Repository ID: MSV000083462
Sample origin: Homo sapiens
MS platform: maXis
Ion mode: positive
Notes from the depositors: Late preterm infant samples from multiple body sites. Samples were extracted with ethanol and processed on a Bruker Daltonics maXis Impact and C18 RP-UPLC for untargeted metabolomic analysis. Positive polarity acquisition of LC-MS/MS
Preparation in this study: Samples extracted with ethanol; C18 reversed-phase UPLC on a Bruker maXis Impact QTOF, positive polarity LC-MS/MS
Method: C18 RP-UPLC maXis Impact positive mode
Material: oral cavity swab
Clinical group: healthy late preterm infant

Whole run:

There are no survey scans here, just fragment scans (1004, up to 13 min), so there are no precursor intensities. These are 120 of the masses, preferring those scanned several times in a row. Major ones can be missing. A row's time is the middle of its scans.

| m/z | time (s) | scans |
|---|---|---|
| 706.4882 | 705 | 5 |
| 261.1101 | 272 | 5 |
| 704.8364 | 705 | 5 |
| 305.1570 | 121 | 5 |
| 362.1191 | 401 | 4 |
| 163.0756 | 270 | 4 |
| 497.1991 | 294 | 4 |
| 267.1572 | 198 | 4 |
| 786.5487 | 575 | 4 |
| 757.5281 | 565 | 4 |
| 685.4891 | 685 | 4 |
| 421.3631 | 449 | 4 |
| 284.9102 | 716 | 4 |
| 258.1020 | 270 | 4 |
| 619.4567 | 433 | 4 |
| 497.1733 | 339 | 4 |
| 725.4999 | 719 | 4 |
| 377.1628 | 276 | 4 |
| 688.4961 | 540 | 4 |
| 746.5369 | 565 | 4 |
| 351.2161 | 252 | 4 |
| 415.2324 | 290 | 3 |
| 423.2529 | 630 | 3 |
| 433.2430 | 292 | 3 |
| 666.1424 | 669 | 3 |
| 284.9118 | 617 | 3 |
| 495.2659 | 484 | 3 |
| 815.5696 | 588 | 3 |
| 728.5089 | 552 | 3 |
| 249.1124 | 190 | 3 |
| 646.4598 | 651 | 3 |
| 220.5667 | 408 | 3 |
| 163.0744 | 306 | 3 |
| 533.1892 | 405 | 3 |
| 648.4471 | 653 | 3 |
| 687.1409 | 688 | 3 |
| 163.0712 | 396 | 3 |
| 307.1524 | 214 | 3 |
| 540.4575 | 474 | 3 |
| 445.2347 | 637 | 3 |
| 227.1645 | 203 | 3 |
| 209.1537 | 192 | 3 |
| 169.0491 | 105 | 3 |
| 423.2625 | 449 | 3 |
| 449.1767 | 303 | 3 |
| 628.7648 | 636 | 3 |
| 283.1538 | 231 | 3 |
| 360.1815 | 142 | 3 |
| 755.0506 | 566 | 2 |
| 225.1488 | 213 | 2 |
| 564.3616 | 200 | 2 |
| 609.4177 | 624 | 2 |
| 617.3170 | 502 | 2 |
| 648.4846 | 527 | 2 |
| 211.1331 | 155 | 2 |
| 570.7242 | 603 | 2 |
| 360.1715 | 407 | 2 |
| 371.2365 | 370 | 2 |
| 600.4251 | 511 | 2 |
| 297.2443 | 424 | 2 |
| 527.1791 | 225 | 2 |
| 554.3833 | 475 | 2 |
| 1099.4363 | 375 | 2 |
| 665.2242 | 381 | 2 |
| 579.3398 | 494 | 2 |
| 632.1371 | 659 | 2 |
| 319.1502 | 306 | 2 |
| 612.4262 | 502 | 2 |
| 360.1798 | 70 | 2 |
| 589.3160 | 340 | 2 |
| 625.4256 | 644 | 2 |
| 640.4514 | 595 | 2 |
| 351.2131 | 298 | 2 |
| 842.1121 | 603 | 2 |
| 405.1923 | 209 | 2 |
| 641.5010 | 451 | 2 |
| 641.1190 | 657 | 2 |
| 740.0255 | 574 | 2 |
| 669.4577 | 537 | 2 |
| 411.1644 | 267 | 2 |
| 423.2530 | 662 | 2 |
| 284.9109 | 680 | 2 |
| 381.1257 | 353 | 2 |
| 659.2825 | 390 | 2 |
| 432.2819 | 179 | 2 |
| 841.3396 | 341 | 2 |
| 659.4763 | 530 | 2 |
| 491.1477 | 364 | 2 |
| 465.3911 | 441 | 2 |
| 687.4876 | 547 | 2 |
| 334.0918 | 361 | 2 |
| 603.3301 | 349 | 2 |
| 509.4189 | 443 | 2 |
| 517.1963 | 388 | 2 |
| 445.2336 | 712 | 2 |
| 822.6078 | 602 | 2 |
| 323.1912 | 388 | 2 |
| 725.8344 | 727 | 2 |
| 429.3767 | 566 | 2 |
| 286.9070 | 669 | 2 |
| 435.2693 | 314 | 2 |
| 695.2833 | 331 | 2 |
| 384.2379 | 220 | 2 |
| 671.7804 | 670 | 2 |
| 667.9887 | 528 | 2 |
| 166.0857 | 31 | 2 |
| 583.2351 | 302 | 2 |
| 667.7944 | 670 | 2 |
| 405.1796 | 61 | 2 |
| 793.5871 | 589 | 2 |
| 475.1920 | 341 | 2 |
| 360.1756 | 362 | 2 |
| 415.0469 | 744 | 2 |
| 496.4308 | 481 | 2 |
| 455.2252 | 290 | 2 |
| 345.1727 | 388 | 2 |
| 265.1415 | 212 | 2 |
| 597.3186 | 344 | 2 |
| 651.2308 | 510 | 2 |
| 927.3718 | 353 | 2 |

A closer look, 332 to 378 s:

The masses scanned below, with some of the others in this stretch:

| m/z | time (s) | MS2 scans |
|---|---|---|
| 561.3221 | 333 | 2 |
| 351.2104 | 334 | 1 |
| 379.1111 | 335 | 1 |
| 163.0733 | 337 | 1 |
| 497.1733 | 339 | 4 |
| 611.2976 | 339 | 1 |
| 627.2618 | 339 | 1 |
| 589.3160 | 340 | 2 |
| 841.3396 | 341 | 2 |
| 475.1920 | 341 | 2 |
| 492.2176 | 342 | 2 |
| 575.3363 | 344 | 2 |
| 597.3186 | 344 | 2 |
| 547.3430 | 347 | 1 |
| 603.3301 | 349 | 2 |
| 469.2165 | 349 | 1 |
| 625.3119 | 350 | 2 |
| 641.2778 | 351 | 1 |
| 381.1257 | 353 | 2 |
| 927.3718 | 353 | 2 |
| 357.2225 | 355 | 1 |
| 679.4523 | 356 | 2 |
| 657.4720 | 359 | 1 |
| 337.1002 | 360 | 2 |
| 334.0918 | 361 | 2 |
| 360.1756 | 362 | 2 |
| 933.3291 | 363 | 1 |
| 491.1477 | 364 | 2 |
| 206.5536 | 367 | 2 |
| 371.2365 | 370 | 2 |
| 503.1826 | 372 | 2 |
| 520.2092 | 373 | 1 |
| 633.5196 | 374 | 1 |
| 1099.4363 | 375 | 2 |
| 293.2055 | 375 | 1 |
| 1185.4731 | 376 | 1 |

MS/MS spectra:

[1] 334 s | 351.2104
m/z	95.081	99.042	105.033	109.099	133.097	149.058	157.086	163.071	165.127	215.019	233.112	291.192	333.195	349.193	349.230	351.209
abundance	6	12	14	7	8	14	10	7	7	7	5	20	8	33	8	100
Best ion formula, uncertain: C18H32NaO5+. A better scan would help confirm this.
Peak assignments: 157.086 = C8H13O3+ | 165.127 = C11H17O+ | 291.192 = C16H28NaO3+

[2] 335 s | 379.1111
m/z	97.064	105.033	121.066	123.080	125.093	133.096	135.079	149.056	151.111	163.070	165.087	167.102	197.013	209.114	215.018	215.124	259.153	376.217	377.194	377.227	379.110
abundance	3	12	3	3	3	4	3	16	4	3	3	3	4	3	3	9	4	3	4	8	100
Best ion formula, uncertain: C20H20NaO6+. A better scan would help confirm this.

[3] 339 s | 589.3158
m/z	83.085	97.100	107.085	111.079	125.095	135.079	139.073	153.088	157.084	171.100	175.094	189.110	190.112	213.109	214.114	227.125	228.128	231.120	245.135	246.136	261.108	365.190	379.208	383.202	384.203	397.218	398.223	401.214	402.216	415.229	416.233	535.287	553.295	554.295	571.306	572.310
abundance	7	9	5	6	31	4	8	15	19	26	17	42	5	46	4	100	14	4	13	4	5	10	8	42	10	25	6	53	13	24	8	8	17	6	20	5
Best ion formula, uncertain: C29H49O12+. Another ion of the same compound would help confirm this.
Peak assignments: 83.085 = C6H11+ | 97.100 = C7H13+ | 107.085 = C8H11+ | 111.079 = C7H11O+ | 125.095 = C8H13O+ | 157.084 = C8H13O3+ | 171.100 = C9H15O3+ | 227.125 = C12H19O4+ | 231.120 = C11H19O5+ | 245.135 = C12H21O5+ | 379.208 = C21H31O6+ | 383.202 = C20H31O7+ | 397.218 = C21H33O7+ | 401.214 = C20H33O8+ | 415.229 = C21H35O8+ | 535.287 = C29H43O9+ | 553.295 = C29H45O10+ | 571.306 = C29H47O11+

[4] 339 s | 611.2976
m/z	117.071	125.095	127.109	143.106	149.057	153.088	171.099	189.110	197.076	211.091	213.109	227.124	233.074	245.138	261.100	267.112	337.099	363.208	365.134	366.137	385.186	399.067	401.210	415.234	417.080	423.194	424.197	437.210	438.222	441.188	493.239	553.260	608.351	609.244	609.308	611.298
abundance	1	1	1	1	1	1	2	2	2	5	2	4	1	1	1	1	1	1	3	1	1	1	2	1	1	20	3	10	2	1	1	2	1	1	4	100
Best ion formula, uncertain: C29H48NaO12+.
Peak assignments: 117.071 = C9H9+ | 143.106 = C8H15O2+ | 149.057 = C7H10NaO2+ | 153.088 = C7H14NaO2+ | 171.099 = C7H16NaO3+ | 189.110 = C9H17O4+ | 197.076 = C8H14NaO4+ | 213.109 = C9H18NaO4+ | 227.124 = C10H20NaO4+ | 401.210 = C18H34NaO8+ | 423.194 = C20H32NaO8+ | 437.210 = C21H34NaO8+ | 611.298 = precursor

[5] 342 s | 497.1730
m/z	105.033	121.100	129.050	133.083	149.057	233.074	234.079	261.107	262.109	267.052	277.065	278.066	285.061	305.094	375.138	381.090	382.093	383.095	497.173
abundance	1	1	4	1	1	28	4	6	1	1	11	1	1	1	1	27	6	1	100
Best ion formula, uncertain: C25H30NaO9+. A better scan would help confirm this.

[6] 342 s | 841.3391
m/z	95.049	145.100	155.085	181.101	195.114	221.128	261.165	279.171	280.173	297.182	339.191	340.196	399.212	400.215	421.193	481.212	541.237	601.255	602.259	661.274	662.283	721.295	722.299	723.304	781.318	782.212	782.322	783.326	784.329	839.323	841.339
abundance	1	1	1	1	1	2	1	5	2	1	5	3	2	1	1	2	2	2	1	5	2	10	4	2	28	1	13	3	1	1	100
Neutral losses: C2H4O2 to 781.318, C6H12O6 to 661.274.

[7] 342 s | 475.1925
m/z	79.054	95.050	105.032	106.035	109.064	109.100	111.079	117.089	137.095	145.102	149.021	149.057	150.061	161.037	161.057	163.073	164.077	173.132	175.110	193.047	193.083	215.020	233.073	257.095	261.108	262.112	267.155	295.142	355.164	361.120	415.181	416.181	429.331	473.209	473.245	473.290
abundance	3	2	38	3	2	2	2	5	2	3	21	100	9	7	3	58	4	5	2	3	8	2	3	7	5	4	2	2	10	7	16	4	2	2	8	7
Best ion formula, uncertain: C25H31O9+. Another ion of the same compound would help confirm this. Much of the strong signal is not assigned to this ion.

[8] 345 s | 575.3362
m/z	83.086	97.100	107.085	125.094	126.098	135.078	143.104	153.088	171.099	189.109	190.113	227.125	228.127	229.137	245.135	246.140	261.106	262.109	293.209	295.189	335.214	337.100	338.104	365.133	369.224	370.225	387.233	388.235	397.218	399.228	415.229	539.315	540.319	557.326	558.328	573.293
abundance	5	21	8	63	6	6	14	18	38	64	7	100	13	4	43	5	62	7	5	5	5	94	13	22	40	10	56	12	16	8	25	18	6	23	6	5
Best ion formula, uncertain: C29H51O11+. Much of the strong signal is not assigned to this ion.

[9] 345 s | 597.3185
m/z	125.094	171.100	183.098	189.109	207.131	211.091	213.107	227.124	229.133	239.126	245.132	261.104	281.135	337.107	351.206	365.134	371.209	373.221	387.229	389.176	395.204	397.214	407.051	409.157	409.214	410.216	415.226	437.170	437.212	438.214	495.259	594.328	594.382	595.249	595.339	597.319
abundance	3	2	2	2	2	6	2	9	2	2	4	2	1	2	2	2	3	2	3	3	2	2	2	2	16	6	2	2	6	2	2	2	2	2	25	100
Best ion formula, uncertain: C29H50NaO11+. Another ion of the same compound would help confirm this.

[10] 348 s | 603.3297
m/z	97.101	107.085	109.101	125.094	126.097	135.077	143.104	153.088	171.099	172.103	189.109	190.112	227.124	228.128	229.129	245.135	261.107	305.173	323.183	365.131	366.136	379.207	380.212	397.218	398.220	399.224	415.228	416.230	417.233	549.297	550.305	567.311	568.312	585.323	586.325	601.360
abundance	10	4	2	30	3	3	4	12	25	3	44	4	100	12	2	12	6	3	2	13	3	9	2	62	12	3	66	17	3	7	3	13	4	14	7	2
Best ion formula, uncertain: C30H49O12+. The selected precursor is its M+2 isotope peak.

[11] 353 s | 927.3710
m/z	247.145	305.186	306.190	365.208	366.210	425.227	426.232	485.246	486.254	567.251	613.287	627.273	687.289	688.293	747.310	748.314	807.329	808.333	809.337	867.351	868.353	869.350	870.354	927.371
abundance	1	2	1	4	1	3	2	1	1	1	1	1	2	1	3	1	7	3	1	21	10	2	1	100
Neutral losses: C2H4O2 to 867.351, C6H12O6 to 747.310.

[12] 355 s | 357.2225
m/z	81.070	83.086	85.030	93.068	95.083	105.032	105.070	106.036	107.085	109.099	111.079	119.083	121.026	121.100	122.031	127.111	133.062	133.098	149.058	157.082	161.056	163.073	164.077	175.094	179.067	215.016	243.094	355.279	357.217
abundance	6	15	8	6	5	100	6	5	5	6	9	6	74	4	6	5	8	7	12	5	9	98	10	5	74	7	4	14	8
By mass alone: 85.030 C4H5O2+, 83.086 C6H11+.

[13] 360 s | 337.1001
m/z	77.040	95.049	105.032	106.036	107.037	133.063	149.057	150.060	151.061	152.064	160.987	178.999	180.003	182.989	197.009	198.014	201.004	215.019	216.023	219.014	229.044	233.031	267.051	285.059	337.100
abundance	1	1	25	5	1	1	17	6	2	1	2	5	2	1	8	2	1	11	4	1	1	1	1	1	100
Unassigned.

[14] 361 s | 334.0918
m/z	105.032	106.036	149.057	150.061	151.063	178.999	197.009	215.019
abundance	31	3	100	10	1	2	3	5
Unassigned.

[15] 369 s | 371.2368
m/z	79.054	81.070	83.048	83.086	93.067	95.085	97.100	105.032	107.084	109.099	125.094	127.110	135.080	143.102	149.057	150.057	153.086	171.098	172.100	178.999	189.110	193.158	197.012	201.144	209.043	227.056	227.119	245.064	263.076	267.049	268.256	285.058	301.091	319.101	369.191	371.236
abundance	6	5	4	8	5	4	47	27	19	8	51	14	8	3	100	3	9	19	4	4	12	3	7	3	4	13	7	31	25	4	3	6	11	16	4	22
By mass alone: 97.100 C7H13+, 83.086 C6H11+.

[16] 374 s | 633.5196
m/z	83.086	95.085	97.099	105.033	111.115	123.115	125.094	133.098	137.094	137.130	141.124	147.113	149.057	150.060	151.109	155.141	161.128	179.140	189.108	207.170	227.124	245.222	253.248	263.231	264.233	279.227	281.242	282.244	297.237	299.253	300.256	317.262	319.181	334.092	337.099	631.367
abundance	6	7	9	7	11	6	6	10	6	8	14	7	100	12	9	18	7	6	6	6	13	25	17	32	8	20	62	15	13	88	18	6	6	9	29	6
By mass alone: 97.099 C7H13+, 83.086 C6H11+.

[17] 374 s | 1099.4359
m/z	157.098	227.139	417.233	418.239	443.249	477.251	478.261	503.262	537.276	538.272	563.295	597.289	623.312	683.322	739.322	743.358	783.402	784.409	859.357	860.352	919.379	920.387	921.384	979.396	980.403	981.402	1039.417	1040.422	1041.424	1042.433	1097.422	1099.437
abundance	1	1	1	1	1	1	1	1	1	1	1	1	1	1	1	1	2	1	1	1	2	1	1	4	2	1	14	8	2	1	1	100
Neutral losses: C2H4O2 to 1039.417, C6H12O6 to 919.379.

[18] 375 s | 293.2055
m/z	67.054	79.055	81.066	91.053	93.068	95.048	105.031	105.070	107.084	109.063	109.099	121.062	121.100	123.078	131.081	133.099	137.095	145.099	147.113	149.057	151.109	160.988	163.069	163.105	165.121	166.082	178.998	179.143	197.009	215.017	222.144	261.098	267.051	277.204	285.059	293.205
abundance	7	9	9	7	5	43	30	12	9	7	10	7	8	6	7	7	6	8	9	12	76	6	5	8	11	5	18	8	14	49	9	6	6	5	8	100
Best ion formula, uncertain: C16H30NaO3+. A better scan would help confirm this.
Peak assignments: 67.054 = C5H7+ | 79.055 = C6H7+ | 105.031 = C5H6NaO+ | 105.070 = C8H9+ | 121.062 = C6H10NaO+ | 123.078 = C6H12NaO+ | 149.057 = C7H10NaO2+ | 151.109 = C8H16NaO+ | 179.143 = C12H19O+ | 293.205 = precursor

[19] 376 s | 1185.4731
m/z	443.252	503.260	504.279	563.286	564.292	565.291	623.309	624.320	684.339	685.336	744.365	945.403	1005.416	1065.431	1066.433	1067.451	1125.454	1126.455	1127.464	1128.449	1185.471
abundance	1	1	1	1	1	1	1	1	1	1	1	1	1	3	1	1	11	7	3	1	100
Neutral losses: C2H4O2 to 1125.454, C6H12O6 to 1005.416.

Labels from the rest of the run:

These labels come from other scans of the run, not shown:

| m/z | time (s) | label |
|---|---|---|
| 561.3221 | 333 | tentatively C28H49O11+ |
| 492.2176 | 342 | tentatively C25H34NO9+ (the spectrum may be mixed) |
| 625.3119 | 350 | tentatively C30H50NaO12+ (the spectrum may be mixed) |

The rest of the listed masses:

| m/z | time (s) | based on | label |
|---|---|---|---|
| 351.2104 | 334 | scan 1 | tentatively C18H32NaO5+ |
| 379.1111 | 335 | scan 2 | tentatively C20H20NaO6+ |
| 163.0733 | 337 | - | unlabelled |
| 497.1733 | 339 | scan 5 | tentatively C25H30NaO9+ |
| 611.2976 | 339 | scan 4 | tentatively C29H48NaO12+ |
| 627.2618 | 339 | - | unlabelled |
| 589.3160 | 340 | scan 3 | tentatively C29H49O12+ |
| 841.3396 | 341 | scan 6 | unlabelled |
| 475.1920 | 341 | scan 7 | tentatively C25H31O9+ (the spectrum may be mixed) |
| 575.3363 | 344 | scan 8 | tentatively C29H51O11+ (the spectrum may be mixed) |
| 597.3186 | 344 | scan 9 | tentatively C29H50NaO11+ |
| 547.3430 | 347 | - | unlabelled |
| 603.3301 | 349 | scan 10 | perhaps an isotope peak of C30H49O12+ |
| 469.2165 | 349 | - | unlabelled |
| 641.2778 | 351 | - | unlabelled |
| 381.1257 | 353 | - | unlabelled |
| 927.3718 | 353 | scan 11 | unlabelled |
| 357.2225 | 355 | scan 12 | unlabelled |
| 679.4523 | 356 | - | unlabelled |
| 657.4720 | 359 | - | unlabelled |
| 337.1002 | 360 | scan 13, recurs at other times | unlabelled (perhaps background, or a peak's tail) |
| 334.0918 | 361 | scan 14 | unlabelled |
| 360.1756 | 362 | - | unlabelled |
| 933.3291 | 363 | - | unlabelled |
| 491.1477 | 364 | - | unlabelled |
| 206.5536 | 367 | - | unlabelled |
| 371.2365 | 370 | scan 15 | unlabelled |
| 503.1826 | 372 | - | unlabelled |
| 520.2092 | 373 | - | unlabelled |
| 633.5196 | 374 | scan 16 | unlabelled |
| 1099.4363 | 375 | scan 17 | unlabelled |
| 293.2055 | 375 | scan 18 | tentatively C16H30NaO3+ |
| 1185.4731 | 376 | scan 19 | unlabelled |